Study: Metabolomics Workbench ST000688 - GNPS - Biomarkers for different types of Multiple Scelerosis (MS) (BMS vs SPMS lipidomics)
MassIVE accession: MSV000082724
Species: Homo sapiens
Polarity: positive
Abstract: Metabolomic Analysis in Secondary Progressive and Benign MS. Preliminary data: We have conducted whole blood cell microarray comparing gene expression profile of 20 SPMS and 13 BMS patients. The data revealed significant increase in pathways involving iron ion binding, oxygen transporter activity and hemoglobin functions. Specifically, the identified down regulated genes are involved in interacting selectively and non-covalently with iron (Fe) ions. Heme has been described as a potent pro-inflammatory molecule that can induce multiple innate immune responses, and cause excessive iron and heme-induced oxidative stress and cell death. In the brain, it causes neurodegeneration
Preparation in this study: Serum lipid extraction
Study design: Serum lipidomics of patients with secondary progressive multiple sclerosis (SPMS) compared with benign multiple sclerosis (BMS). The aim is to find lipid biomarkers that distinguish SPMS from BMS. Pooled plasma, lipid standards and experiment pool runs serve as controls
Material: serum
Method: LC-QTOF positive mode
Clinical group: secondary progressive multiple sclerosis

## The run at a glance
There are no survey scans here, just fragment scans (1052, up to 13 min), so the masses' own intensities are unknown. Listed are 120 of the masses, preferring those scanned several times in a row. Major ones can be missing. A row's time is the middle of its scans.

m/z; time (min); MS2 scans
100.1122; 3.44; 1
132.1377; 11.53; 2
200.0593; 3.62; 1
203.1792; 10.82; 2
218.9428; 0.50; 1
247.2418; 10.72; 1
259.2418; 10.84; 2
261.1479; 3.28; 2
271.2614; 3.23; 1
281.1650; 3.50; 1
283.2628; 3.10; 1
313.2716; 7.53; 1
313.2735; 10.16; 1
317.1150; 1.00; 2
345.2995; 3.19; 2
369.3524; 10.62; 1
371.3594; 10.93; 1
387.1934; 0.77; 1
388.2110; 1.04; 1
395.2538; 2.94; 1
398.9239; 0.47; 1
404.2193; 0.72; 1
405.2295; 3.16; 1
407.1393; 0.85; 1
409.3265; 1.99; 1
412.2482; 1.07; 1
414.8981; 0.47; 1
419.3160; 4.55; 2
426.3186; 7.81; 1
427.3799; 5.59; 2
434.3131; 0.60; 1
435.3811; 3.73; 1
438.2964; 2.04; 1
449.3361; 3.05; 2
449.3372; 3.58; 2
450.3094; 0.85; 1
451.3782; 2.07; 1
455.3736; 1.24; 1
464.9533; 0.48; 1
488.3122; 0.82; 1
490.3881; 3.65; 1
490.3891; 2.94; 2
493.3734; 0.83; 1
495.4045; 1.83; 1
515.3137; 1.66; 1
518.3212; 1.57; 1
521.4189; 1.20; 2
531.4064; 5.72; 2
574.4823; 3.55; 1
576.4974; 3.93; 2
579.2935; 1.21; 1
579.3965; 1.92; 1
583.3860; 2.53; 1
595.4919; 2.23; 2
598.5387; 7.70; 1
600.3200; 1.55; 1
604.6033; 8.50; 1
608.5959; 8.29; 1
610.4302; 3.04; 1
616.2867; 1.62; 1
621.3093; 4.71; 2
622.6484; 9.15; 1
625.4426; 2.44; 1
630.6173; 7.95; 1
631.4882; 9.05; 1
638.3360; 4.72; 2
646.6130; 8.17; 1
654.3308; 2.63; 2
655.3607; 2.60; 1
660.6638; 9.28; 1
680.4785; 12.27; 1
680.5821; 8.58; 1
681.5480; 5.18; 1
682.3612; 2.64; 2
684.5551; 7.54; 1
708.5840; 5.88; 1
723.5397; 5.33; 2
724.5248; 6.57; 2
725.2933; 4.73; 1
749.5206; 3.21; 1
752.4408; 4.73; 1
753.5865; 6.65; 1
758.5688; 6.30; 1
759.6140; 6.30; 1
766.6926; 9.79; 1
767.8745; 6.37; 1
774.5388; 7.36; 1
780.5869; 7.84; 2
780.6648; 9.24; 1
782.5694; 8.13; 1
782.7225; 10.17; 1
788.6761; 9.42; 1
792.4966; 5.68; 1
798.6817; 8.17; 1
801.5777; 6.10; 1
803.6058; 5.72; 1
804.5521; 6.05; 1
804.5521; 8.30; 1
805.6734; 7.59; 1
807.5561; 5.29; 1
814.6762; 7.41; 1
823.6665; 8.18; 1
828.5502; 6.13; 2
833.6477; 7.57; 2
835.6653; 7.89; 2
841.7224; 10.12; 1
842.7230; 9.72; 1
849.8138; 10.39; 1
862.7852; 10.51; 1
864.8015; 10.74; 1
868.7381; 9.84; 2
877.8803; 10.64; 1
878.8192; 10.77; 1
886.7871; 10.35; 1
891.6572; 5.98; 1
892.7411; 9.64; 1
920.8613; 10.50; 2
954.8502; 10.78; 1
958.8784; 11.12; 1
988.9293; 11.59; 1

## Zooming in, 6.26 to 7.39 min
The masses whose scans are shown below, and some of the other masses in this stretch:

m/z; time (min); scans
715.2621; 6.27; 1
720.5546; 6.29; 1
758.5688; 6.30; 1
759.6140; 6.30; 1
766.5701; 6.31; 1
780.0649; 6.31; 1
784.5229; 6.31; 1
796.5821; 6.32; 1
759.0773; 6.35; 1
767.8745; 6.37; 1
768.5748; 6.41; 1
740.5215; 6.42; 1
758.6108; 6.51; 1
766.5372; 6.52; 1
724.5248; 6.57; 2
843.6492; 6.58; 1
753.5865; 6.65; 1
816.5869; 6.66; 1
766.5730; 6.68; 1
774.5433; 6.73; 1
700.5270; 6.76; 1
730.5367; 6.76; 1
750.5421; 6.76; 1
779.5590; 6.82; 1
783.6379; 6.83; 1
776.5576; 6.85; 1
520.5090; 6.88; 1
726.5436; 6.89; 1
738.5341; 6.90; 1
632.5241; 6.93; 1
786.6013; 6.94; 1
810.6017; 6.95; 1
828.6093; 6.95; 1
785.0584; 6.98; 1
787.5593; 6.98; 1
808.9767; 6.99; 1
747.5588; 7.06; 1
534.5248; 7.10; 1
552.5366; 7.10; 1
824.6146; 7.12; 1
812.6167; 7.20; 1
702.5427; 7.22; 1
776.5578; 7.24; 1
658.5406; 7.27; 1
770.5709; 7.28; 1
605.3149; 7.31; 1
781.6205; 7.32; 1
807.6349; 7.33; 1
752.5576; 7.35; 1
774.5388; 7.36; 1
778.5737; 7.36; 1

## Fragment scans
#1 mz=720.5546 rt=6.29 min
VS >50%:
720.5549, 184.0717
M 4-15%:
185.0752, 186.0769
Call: [M+H]+ of PC 31:0, C39H78NO8P (rule-based lipid annotation).
Peak assignments: m/z 184.0717 C5H15NO4P+; m/z 720.5549 C39H79NO8P+ precursor

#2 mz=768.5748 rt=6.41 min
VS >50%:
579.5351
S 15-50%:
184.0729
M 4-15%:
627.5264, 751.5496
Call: Ion formula C40H83NO10P+; adduct and structure open. Estimated probability 0.99.
Peak assignments: m/z 184.0729 C5H15NO4P+; m/z 579.5351 C37H71O4+; m/z 751.5496 C40H80O10P+ (loss of NH3)

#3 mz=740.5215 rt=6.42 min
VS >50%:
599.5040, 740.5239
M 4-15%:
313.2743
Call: Ion formula C41H75NO8P+; adduct and structure open. Estimated probability 1.00.
Peak assignments: m/z 313.2743 C19H37O3+; m/z 599.5040 C39H67O4+ (loss of C2H8NO4P); m/z 740.5239 C41H75NO8P+ precursor

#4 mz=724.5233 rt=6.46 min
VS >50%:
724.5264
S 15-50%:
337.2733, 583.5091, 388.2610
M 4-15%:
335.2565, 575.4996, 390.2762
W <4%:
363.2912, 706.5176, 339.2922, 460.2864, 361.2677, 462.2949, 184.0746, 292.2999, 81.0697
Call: C41H75NO7P+; most likely C41H74NO7P as [M+H]+. No structure assigned. Estimated probability 0.97.
Peak assignments: m/z 335.2565 C21H35O3+; m/z 337.2733 C21H37O3+; m/z 575.4996 C37H67O4+ (loss of C4H8NO3P); m/z 583.5091 C39H67O3+ (loss of C2H8NO4P); m/z 706.5176 C41H73NO6P+ (loss of H2O); m/z 724.5264 C41H75NO7P+ precursor

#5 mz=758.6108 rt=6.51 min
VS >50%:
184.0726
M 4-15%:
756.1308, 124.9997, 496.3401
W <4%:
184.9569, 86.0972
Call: Formula candidates: C43H85NO7P+ 0.19.

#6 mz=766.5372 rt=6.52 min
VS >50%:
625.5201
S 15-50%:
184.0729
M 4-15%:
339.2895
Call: Ion formula C43H77NO8P+; adduct and structure open. Estimated probability 1.00.
Peak assignments: m/z 184.0729 C5H15NO4P+; m/z 339.2895 C21H39O3+; m/z 625.5201 C41H69O4+ (loss of C2H8NO4P)

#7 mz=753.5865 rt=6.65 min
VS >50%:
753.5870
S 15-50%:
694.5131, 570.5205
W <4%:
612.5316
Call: Lipid SM 36:1;O2 (C41H83N2O6P, [M+Na]+); chains and positions are not fixed. Estimated probability 0.95.
Peak assignments: m/z 694.5131 C38H74NNaO6P+ (loss of C3H9N); m/z 753.5870 C41H83N2NaO6P+ precursor

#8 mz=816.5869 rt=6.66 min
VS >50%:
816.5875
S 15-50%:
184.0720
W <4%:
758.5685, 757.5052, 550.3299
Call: Lipid: PC O-40:8 (C48H82NO7P, [M+H]+).
Peak assignments: m/z 184.0720 C5H15NO4P+; m/z 816.5875 C48H83NO7P+ precursor

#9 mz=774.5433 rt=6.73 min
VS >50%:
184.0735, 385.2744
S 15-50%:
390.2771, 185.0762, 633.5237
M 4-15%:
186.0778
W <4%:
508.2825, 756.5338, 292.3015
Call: Ion formula C45H77NO7P+; adduct and structure open. Estimated probability 0.99. Likely class: Glycerophospholipids.
Peak assignments: m/z 184.0735 C5H15NO4P+; m/z 385.2744 C25H37O3+; m/z 633.5237 C43H69O3+ (loss of C2H8NO4P)

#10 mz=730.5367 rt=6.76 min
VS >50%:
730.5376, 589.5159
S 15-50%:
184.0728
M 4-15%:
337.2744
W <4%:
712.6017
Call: Ion formula C40H77NO8P+; adduct and structure open. Estimated probability 0.98.
Peak assignments: m/z 184.0728 C5H15NO4P+; m/z 337.2744 C21H37O3+; m/z 589.5159 C38H69O4+ (loss of C2H8NO4P); m/z 730.5376 C40H77NO8P+ precursor

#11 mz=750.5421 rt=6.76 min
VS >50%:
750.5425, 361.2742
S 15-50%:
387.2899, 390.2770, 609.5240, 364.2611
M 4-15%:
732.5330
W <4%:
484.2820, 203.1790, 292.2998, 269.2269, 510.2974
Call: C43H77NO7P+; most likely C43H76NO7P as [M+H]+. No structure assigned. Estimated probability 0.98.
Peak assignments: m/z 203.1790 C15H23+; m/z 292.2998 C20H38N+; m/z 361.2742 C23H37O3+; m/z 387.2899 C25H39O3+; m/z 484.2820 C25H43NO6P+; m/z 609.5240 C41H69O3+ (loss of C2H8NO4P); m/z 732.5330 C43H75NO6P+ (loss of H2O); m/z 750.5425 C43H77NO7P+ precursor

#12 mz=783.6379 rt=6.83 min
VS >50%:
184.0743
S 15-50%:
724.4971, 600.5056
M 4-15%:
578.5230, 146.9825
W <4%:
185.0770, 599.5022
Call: C45H88N2O6P+; most likely C45H87N2O6P as [M+H]+. No structure assigned. Estimated probability 0.98.
Peak assignments: m/z 578.5230 C33H73NO4P+

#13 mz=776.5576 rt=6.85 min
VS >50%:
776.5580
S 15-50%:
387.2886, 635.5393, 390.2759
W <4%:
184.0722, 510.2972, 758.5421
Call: Ion formula C45H79NO7P+; adduct and structure open. Estimated probability 0.99.
Peak assignments: m/z 184.0722 C5H15NO4P+; m/z 387.2886 C25H39O3+; m/z 510.2972 C27H45NO6P+; m/z 635.5393 C43H71O3+ (loss of C2H8NO4P); m/z 776.5580 C45H79NO7P+ precursor

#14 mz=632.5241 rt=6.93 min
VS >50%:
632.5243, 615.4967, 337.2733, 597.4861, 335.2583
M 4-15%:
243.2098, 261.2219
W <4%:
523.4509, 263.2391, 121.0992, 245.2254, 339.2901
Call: DG 18:2_18:3, C39H66O5, [M+NH4]+; diacylglycerol by its class-specific fragments.
Peak assignments: m/z 243.2098 C18H27+; m/z 261.2219 C18H29O+; m/z 335.2583 C21H35O3+; m/z 337.2733 C21H37O3+; m/z 523.4509 C36H59O2+; m/z 597.4861 C39H65O4+ (loss of H2O + NH3); m/z 615.4967 C39H67O5+ (loss of NH3); m/z 632.5243 C39H70NO5+ precursor

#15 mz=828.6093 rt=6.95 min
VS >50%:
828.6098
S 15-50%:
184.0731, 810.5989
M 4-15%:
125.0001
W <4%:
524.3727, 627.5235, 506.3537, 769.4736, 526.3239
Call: C46H87NO9P+; most likely C46H86NO9P as [M+H]+. No structure assigned. Estimated probability 0.78.
Peak assignments: m/z 125.0001 C2H6O4P+; m/z 184.0731 C5H15NO4P+; m/z 524.3727 C26H55NO7P+; m/z 810.5989 C46H85NO8P+ (loss of H2O); m/z 828.6098 C46H87NO9P+ precursor

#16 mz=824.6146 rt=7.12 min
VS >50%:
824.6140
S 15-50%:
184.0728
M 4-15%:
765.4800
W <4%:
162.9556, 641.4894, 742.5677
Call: Ion formula C47H87NO8P+; adduct and structure open. Estimated probability 0.99.
Peak assignments: m/z 184.0728 C5H15NO4P+; m/z 824.6140 C47H87NO8P+ precursor

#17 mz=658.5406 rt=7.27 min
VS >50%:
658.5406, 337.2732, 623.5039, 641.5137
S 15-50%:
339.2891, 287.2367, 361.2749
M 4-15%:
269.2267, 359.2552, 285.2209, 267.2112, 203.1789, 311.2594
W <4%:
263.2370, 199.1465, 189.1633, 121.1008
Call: diacylglycerol; DG 38:6; C41H68O5; [M+NH4]+.
Peak assignments: m/z 203.1789 C15H23+; m/z 267.2112 C20H27+; m/z 269.2267 C20H29+; m/z 285.2209 C20H29O+; m/z 287.2367 C20H31O+; m/z 311.2594 C19H35O3+; m/z 337.2732 C21H37O3+; m/z 339.2891 C21H39O3+; m/z 359.2552 C23H35O3+; m/z 361.2749 C23H37O3+; m/z 623.5039 C41H67O4+ (loss of H2O + NH3); m/z 641.5137 C41H69O5+ (loss of NH3); m/z 658.5406 C41H72NO5+ precursor

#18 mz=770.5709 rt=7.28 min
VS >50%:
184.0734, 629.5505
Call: Ion formula C43H81NO8P+; adduct and structure open. Estimated probability 0.97. Likely class: Glycerophospholipids.
Peak assignments: m/z 184.0734 C5H15NO4P+; m/z 629.5505 C41H73O4+ (loss of C2H8NO4P)

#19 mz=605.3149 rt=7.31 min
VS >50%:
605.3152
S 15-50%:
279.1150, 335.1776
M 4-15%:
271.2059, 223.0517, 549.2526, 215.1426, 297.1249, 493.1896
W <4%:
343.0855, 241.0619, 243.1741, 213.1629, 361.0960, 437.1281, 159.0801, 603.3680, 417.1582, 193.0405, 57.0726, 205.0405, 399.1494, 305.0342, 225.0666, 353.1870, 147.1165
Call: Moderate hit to Bis (2,4-di-tert-butylphenyl) pentaerythritol diphosphite, CC(C)(C)c1ccc(OP2OCC3(CO2)COP(Oc2ccc(C(C)(C)C)cc2C(C)(C)C)OC3)c(C(C)(C)C)c1; C33H50O6P2 as [M+H]+. The formula is firmer than the structure.
Peak assignments: m/z 159.0801 C11H11O+; m/z 213.1629 C16H21+; m/z 215.1426 C15H19O+; m/z 223.0517 C11H12O3P+; m/z 243.1741 C17H23O+; m/z 271.2059 C19H27O+; m/z 335.1776 C19H28O3P+; m/z 605.3152 C33H51O6P2+ precursor

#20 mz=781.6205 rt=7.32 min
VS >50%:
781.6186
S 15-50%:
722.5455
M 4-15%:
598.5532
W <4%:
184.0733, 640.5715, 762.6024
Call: C43H87N2NaO6P+; most likely C43H87N2O6P as [M+Na]+. No structure assigned. Estimated probability 0.90.
Peak assignments: m/z 640.5715 C37H80NNaO3P+ (loss of C6H7NO3); m/z 722.5455 C40H78NNaO6P+ (loss of C3H9N); m/z 781.6186 C43H87N2NaO6P+ precursor

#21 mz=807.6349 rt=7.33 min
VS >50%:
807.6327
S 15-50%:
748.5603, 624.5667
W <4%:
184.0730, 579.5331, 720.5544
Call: Lipid SM 40:2;O2 (C45H89N2O6P, [M+Na]+); chains and positions are not fixed. Estimated probability 0.99.
Peak assignments: m/z 748.5603 C42H80NNaO6P+ (loss of C3H9N); m/z 807.6327 C45H89N2NaO6P+ precursor

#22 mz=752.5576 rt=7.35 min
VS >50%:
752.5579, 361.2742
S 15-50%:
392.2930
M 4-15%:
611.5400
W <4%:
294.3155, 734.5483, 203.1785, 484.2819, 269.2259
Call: Lipid PE O-38:5 (C43H78NO7P, [M+H]+); chains and positions are not fixed. Estimated probability 0.99.
Peak assignments: m/z 203.1785 C15H23+; m/z 294.3155 C20H40N+; m/z 361.2742 C23H37O3+; m/z 484.2819 C25H43NO6P+; m/z 611.5400 C41H71O3+ (loss of C2H8NO4P); m/z 734.5483 C43H77NO6P+ (loss of H2O); m/z 752.5579 C43H79NO7P+ precursor

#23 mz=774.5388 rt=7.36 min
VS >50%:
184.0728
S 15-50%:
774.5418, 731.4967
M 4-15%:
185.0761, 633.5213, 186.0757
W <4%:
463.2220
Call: Elutes with scan 22, and the two masses fit one molecule, C43H78NO7P, as [M+H]+ there and [M+Na]+ here. Without that clue: Precursor ion composition C45H77NO7P+; no structure assigned.
Peak assignments: m/z 184.0728 C5H15NO4P+; m/z 731.4967 C43H72O7P+ (loss of C2H5N); m/z 774.5418 C45H77NO7P+ precursor

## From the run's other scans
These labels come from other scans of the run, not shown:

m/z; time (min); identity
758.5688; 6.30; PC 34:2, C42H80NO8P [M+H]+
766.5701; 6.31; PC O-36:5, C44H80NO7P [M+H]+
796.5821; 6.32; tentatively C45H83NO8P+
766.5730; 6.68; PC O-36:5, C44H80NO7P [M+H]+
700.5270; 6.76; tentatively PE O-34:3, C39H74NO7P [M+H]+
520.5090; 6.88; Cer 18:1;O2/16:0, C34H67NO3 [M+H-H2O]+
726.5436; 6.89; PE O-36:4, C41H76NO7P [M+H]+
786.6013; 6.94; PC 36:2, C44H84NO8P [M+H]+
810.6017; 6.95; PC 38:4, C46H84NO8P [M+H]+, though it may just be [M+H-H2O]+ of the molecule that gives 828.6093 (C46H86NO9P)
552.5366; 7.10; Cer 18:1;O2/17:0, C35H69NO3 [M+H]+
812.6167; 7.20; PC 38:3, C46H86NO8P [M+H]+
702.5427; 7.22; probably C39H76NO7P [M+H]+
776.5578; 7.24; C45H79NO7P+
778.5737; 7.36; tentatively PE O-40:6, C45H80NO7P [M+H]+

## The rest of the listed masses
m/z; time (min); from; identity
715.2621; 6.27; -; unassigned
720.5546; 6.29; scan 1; PC 31:0, C39H78NO8P [M+H]+
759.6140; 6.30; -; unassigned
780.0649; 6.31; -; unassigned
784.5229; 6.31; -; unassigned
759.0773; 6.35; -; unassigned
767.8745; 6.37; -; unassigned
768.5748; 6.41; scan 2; C40H83NO10P+
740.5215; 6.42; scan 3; C41H75NO8P+
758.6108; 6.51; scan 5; unassigned
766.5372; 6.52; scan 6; C43H77NO8P+
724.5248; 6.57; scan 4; probably C41H74NO7P [M+H]+
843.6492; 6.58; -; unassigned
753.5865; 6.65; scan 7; SM 36:1;O2, C41H83N2O6P [M+Na]+
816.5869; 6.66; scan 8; PC O-40:8, C48H82NO7P [M+H]+
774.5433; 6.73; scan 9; C45H77NO7P+
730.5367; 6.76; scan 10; C40H77NO8P+
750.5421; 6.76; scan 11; probably C43H76NO7P [M+H]+
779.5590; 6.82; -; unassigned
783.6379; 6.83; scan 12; probably C45H87N2O6P [M+H]+
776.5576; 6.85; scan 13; C45H79NO7P+
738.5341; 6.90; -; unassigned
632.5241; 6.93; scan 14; DG 18:2_18:3, C39H66O5 [M+NH4]+
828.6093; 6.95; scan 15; probably C46H86NO9P [M+H]+
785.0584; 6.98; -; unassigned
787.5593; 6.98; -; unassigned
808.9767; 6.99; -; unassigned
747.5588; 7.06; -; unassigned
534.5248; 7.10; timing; probably [M+H-H2O]+ of the molecule that gives 552.5366 (Cer 18:1;O2/17:0)
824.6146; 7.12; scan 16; C47H87NO8P+
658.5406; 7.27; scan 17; DG 38:6, C41H68O5 [M+NH4]+
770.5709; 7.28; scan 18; C43H81NO8P+
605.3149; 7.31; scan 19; tentatively Bis (2,4-di-tert-butylphenyl) pentaerythritol diphosphite or an isomer, C33H50O6P2 [M+H]+, usually a lab contaminant
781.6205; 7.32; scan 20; probably C43H87N2O6P [M+Na]+
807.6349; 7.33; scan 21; SM 40:2;O2, C45H89N2O6P [M+Na]+
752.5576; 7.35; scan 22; PE O-38:5, C43H78NO7P [M+H]+
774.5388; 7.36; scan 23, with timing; C45H77NO7P+, though it may just be [M+Na]+ of the molecule that gives 752.5576 (PE O-38:5)

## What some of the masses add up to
- At 7.10 min, 2 masses probably come from one molecule, Cer 18:1;O2/17:0 (C35H69NO3): 552.5366 [M+H]+ and 534.5248 [M+H-H2O]+.